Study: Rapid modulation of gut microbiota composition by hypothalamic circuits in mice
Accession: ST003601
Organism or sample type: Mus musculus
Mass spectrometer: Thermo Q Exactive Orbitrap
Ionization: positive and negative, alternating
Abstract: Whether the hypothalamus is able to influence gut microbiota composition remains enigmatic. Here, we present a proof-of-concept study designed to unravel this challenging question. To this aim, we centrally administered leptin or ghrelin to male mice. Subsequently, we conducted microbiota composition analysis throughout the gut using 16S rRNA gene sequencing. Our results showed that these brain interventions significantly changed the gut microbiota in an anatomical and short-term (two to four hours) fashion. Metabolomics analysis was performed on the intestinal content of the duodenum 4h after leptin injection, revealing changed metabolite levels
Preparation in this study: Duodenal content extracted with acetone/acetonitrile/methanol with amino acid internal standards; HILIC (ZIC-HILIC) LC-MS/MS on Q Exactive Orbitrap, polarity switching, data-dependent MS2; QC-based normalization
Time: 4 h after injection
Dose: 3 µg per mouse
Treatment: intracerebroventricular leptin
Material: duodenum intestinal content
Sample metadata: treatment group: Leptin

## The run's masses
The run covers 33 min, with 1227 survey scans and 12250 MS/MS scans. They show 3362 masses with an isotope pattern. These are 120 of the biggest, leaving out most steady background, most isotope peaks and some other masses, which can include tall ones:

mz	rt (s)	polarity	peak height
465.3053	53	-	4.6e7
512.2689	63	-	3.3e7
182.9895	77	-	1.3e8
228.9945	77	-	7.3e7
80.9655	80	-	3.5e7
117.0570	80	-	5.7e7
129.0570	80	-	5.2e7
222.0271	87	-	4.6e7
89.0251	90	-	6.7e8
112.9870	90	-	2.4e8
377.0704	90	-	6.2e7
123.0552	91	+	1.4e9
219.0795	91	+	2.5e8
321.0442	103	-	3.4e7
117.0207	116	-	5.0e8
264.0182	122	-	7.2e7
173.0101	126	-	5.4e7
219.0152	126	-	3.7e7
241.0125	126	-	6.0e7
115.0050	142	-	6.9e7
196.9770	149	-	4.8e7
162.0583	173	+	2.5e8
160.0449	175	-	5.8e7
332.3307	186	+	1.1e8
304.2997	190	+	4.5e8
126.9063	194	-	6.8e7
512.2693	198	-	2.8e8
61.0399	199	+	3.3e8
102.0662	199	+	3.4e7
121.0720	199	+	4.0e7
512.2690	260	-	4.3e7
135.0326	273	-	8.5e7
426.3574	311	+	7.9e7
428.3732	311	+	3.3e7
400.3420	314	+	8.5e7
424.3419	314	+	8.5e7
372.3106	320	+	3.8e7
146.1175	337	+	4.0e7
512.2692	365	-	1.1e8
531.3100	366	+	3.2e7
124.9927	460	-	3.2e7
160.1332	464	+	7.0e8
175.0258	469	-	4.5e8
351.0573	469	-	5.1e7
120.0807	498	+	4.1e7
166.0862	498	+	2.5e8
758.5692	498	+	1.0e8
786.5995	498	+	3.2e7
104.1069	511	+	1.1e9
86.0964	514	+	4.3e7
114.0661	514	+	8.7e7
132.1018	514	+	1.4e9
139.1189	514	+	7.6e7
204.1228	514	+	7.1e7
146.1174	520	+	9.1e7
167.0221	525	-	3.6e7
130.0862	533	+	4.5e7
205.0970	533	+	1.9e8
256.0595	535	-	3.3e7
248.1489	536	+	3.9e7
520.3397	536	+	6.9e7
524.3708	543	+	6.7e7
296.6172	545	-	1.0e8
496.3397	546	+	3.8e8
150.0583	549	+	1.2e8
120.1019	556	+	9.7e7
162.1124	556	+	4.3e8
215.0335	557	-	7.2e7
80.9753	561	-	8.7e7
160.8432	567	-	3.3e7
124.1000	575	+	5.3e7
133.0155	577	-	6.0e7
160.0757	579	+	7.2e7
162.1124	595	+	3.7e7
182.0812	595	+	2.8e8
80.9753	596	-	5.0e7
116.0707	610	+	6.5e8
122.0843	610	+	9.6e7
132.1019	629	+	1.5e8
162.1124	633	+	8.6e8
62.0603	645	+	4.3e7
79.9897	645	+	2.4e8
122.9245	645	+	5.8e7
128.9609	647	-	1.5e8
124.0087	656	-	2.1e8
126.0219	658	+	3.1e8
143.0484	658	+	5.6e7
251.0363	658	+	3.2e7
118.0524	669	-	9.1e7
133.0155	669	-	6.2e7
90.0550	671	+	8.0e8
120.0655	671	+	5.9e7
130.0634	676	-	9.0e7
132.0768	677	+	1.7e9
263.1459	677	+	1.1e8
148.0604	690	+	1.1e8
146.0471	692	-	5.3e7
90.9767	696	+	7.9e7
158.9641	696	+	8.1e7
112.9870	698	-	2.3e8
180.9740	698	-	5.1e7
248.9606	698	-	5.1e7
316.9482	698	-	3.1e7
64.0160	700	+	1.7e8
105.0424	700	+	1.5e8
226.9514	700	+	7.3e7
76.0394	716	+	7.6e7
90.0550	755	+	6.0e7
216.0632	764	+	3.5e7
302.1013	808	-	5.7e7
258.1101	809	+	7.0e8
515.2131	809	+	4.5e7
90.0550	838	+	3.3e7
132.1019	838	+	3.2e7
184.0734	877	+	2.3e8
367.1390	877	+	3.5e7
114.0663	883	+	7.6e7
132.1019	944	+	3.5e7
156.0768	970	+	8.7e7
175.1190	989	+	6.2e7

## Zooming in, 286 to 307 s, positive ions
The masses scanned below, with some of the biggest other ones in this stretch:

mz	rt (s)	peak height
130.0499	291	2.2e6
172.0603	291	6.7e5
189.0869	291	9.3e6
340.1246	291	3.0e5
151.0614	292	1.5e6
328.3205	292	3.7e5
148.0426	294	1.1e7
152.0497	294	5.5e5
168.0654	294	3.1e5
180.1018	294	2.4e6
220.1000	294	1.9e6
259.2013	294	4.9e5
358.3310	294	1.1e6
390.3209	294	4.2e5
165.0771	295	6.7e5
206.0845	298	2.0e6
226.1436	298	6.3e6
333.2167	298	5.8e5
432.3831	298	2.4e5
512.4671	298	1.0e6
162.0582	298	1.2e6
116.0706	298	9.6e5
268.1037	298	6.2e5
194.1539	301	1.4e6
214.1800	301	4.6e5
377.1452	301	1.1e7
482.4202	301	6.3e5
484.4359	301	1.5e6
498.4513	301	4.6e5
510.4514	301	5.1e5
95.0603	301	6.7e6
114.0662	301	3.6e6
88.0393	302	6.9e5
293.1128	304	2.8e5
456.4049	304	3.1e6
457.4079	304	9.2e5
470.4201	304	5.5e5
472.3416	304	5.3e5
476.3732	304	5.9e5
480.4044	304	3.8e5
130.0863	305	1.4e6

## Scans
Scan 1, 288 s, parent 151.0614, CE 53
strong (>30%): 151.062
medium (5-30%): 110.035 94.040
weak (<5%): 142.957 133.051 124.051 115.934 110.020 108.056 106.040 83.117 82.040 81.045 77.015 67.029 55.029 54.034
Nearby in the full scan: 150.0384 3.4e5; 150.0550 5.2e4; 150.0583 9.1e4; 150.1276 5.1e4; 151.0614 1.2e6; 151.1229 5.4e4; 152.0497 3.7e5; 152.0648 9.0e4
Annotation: The ion is C6H7N4O+. Class: Imidazopyrimidines.
Annotated peaks:
  54.034 C3H4N+ (loss of C3H3N3O)
  55.029 C2H3N2+ (loss of C4H4N2O)
  67.029 C3H3N2+ (loss of C3H4N2O)
  81.045 C4H5N2+ (loss of C2H2N2O)
  82.040 C3H4N3+ (loss of C3H3NO)
  94.040 C4H4N3+ (loss of C2H3NO)
  106.040 C5H4N3+ (loss of CH3NO)
  108.056 C5H6N3+ (loss of HNCO)
  110.035 C4H4N3O+ (loss of C2H3N)
  124.051 C5H6N3O+ (loss of HCN)
  133.051 C6H5N4+ (loss of H2O)
  151.062 C6H7N4O+ (precursor)

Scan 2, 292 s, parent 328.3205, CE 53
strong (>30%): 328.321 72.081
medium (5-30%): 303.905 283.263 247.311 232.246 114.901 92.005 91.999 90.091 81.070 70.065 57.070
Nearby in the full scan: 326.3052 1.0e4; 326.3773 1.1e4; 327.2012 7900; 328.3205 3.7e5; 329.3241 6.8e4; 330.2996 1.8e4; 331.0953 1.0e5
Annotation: Likely formula C20H41NO2 ([M+H]+, ion C20H42NO2+). Class: Fatty Acyls.
Candidates for C20H41NO2 [M+H]+, with the chance of each:
  2-(dimethylamino)ethyl hexadecanoate, CCCCCCCCCCCCCCCC(=O)OCCN(C)C (16%)
  1-(dimethylamino)ethyl hexadecanoate, CCCCCCCCCCCCCCCC(=O)OC(C)N(C)C (9%)
  none of these (75%)
Annotated peaks:
  57.070 C4H9+
  70.065 C4H8N+
  72.081 C4H10N+
  81.070 C6H9+
  90.091 C4H12NO+
  283.263 C18H35O2+ (loss of C2H7N)
  328.321 C20H42NO2+ (precursor)

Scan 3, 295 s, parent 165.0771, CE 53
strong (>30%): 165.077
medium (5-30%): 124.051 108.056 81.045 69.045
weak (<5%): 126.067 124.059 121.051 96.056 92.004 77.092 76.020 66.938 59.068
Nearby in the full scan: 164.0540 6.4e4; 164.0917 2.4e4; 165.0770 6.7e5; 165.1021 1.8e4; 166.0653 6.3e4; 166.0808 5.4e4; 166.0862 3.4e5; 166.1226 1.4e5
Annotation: The ion is C7H9N4O+.
Annotated peaks:
  69.045 C3H5N2+ (loss of C4H4N2O)
  81.045 C4H5N2+ (loss of C3H4N2O)
  96.056 C4H6N3+ (loss of C3H3NO)
  108.056 C5H6N3+ (loss of C2H3NO)
  121.051 C5H5N4+ (loss of C2H4O)
  124.051 C5H6N3O+ (loss of C2H3N)
  126.067 C5H8N3O+ (loss of C2HN)
  165.077 C7H9N4O+ (precursor)

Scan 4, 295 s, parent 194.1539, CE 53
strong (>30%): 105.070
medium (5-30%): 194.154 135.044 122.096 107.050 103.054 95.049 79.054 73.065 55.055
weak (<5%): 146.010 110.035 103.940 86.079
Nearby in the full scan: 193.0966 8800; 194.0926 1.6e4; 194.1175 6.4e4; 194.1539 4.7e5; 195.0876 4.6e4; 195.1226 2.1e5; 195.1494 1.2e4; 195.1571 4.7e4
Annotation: Likely formula C12H19NO ([M+H]+, ion C12H20NO+). Class: Benzene and substituted derivatives.
Candidates for C12H19NO [M+H]+, with the chance of each:
  2-methyl-2-(2-phenylethylamino)propan-1-ol, CC(C)(CO)NCCc1ccccc1 (in silico) (16%)
  none of these (84%)
Annotated peaks:
  55.055 C4H7+
  73.065 C4H9O+
  79.054 C6H7+
  95.049 C6H7O+ (loss of C6H13N)
  103.054 C8H7+
  105.070 C8H9+ (loss of C4H11NO)
  107.050 C7H7O+ (loss of C5H13N)
  122.096 C8H12N+ (loss of C4H8O)
  194.154 C12H20NO+ (precursor)

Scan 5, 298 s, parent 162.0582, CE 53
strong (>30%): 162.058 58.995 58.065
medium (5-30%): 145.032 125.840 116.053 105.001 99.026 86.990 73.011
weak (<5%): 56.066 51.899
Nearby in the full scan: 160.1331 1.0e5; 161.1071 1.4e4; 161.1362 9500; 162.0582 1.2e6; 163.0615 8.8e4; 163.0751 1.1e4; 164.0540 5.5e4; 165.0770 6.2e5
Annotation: Likely formula C6H11NO2S ([M+H]+, ion C6H12NO2S+). Class: Carboxylic acids and derivatives.
Candidates for C6H11NO2S [M+H]+, with the chance of each:
  CC1(C)NC(C(=O)O)CS1 (29%)
  2-ethyl-1,3-thiazolidine-4-carboxylic acid, CCC1NC(C(=O)O)CS1 (24%)
  6-methylthiomorpholine-3-carboxylic acid, CC1CNC(C(=O)O)CS1 (4%)
  none of these (43%)
Annotated peaks:
  58.065 C3H8N+
  58.995 C2H3S+
  73.011 C3H5S+ (loss of C3H7NO2)
  86.990 C3H3OS+ (loss of C3H9NO)
  99.026 C5H7S+ (loss of CH5NO2)
  105.001 C3H5O2S+ (loss of C3H7N)
  116.053 C5H10NS+ (loss of CH2O2)
  145.032 C6H9O2S+ (loss of NH3)
  162.058 C6H12NO2S+ (precursor)

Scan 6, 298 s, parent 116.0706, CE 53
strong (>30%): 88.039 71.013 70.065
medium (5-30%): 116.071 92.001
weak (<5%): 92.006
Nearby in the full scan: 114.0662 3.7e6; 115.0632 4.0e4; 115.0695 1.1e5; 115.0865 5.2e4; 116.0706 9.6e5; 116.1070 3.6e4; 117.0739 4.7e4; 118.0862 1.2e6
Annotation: Likely formula C5H9NO2 ([M+H]+, ion C5H10NO2+).
Annotated peaks:
  70.065 C4H8N+ (loss of CH2O2)
  71.013 C3H3O2+ (loss of C2H7N)
  88.039 C3H6NO2+ (loss of C2H4)
  116.071 C5H10NO2+ (precursor)

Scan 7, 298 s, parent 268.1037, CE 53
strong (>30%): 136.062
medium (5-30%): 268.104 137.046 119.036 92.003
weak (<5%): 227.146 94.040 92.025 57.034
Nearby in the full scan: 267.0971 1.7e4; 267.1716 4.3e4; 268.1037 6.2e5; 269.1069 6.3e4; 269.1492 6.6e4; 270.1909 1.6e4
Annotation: [M+H]+ of Adenosine (C10H13N5O4); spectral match. C1(n2cnc3c(N)ncnc32)OC(CO)C(O)C1O Regioisomers cannot be ruled out by MS2. Class: Purine nucleosides.
Annotated peaks:
  57.034 C3H5O+
  92.025 C4H2N3+
  94.040 C4H4N3+
  119.036 C5H3N4+
  136.062 C5H6N5+ protonated adenine
  137.046 C5H5N4O+
  268.104 C10H14N5O4+ (precursor)

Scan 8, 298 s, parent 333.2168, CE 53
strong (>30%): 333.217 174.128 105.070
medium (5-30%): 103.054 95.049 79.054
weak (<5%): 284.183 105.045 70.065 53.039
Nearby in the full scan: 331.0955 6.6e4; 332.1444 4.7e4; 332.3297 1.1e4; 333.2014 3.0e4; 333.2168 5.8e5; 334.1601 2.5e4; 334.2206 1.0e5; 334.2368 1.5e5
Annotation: Likely formula C19H28N2O3 ([M+H]+, ion C19H29N2O3+).
Annotated peaks:
  79.054 C6H7+
  95.049 C6H7O+
  103.054 C8H7+
  105.045 C6H5N2+
  105.070 C8H9+
  174.128 C12H16N+
  333.217 C19H29N2O3+ (precursor)

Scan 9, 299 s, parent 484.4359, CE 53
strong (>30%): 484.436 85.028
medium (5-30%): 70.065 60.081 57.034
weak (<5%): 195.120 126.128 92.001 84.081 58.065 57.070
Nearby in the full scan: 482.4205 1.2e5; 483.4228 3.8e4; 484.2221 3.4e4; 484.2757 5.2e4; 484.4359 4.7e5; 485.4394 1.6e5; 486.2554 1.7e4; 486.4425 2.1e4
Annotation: The ion is C29H58NO4+. Class: Fatty Acyls.
Annotated peaks:
  57.034 C3H5O+
  57.070 C4H9+
  60.081 C3H10N+
  70.065 C4H8N+
  84.081 C5H10N+
  85.028 C4H5O2+
  484.436 C29H58NO4+ (precursor)

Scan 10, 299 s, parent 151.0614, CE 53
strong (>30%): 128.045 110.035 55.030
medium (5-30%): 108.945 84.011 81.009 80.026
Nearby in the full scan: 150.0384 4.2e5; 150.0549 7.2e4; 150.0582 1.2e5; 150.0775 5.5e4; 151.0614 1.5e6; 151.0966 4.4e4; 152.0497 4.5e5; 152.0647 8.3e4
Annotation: The ion is C6H7N4O+. Class: Imidazopyrimidines.
Annotated peaks:
  55.030 C2H3N2+ (loss of C4H4N2O)
  81.009 C3HN2O+ (loss of C3H6N2)
  110.035 C4H4N3O+ (loss of C2H3N)

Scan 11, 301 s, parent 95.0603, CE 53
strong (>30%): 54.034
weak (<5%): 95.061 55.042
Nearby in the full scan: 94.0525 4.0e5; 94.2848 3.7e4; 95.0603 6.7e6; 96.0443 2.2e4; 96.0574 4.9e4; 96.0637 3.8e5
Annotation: The ion is C5H7N2+.
Annotated peaks:
  54.034 C3H4N+ (loss of C2H3N)
  95.061 C5H7N2+ (precursor)

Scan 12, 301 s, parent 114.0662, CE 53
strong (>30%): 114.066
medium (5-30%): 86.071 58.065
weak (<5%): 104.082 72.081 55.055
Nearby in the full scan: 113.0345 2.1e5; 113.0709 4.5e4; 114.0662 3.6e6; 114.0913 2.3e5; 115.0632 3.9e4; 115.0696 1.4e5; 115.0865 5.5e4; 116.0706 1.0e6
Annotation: Likely formula C4H7N3O ([M+H]+, ion C4H8N3O+).
Candidates for C4H7N3O [M+H]+, with the chance of each:
  Creatinine, CN1CC(=O)NC1=N (27%)
  none of these (73%)
Annotated peaks:
  58.065 C3H8N+ (loss of CN2O)
  86.071 C3H8N3+ (loss of CO)
  114.066 C4H8N3O+ (precursor)

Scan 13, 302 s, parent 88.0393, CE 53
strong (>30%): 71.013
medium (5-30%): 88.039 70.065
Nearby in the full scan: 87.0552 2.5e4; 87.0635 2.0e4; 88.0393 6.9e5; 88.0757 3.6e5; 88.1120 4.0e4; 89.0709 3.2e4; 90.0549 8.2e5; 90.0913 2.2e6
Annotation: The ion is C3H6NO2+.
Annotated peaks:
  71.013 C3H3O2+ (loss of NH3)
  88.039 C3H6NO2+ (precursor)

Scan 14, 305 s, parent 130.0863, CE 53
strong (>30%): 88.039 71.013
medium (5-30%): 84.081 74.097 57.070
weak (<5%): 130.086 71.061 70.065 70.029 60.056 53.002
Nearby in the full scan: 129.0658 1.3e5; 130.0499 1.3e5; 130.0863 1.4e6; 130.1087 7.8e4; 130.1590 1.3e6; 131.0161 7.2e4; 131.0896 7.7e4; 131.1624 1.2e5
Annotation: Likely formula C6H11NO2 ([M+H]+, ion C6H12NO2+).
Candidates for C6H11NO2 [M+H]+, with the chance of each:
  CC(C)NC(=O)C=CO (in silico) (9%)
  3-propoxyprop-2-enamide, CCCOC=CC(N)=O (3%)
  3-hydroxy-N-propylprop-2-enamide, CCCNC(=O)C=CO (3%)
  none of these (85%)
Annotated peaks:
  57.070 C4H9+ (loss of C2H3NO2)
  70.029 C3H4NO+ (loss of C3H8O)
  71.013 C3H3O2+ (loss of C3H9N)
  74.097 C4H12N+ (loss of C2O2)
  84.081 C5H10N+ (loss of CH2O2)
  88.039 C3H6NO2+ (loss of C3H6)
  130.086 C6H12NO2+ (precursor)

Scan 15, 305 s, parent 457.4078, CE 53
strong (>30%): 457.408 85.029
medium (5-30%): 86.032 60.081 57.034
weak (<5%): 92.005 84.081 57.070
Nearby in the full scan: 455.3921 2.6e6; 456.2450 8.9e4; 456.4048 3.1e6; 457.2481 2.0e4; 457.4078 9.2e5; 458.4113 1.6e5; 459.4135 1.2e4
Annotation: Fragments with one fitting formula: 85.029 C4H5O2+, 60.081 C3H10N+, 57.034 C3H5O+. Commonly read as 85.029 (the acylcarnitine marker), though other structures fit.

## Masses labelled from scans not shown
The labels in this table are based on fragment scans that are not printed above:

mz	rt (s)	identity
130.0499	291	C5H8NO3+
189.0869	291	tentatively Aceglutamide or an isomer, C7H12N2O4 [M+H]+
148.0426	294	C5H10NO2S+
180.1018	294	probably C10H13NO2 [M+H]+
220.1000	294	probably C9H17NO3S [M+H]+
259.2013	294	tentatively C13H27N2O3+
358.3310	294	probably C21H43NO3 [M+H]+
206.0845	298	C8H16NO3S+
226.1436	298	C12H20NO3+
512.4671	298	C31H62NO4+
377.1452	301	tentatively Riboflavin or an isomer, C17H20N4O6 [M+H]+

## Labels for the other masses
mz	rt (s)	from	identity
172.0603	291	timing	probably [M+H-NH3]+ of the molecule that gives 189.0869 (tentatively Aceglutamide or an isomer)
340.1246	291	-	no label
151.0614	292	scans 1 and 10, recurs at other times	C6H7N4O+ (perhaps background, or a peak's tail)
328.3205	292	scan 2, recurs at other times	probably C20H41NO2 [M+H]+ (perhaps background, or a peak's tail)
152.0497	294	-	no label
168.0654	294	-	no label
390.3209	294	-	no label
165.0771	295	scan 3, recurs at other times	C7H9N4O+ (perhaps background, or a peak's tail)
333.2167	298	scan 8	probably C19H28N2O3 [M+H]+
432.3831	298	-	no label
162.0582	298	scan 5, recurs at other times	probably C6H11NO2S [M+H]+ (perhaps background, or a peak's tail)
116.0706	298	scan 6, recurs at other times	probably C5H9NO2 [M+H]+ (perhaps background, or a peak's tail)
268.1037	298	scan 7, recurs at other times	putatively Adenosine, C10H13N5O4 [M+H]+ (perhaps background, or a peak's tail)
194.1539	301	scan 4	probably C12H19NO [M+H]+
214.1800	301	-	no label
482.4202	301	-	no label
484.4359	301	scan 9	C29H58NO4+
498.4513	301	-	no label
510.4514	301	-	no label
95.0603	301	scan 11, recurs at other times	C5H7N2+ (perhaps background, or a peak's tail)
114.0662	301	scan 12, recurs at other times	probably C4H7N3O [M+H]+ (perhaps background, or a peak's tail)
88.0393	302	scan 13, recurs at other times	C3H6NO2+ (perhaps background, or a peak's tail)
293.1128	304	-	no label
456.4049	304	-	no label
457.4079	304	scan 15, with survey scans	probably an isotope peak of 456.4049
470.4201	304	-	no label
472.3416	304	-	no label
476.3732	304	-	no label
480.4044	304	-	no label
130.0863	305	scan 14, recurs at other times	probably C6H11NO2 [M+H]+ (perhaps background, or a peak's tail)

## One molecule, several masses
- At 291 s, 2 masses probably come from one molecule, tentatively Aceglutamide or an isomer (C7H12N2O4): 189.0869 [M+H]+ and 172.0603 [M+H-NH3]+.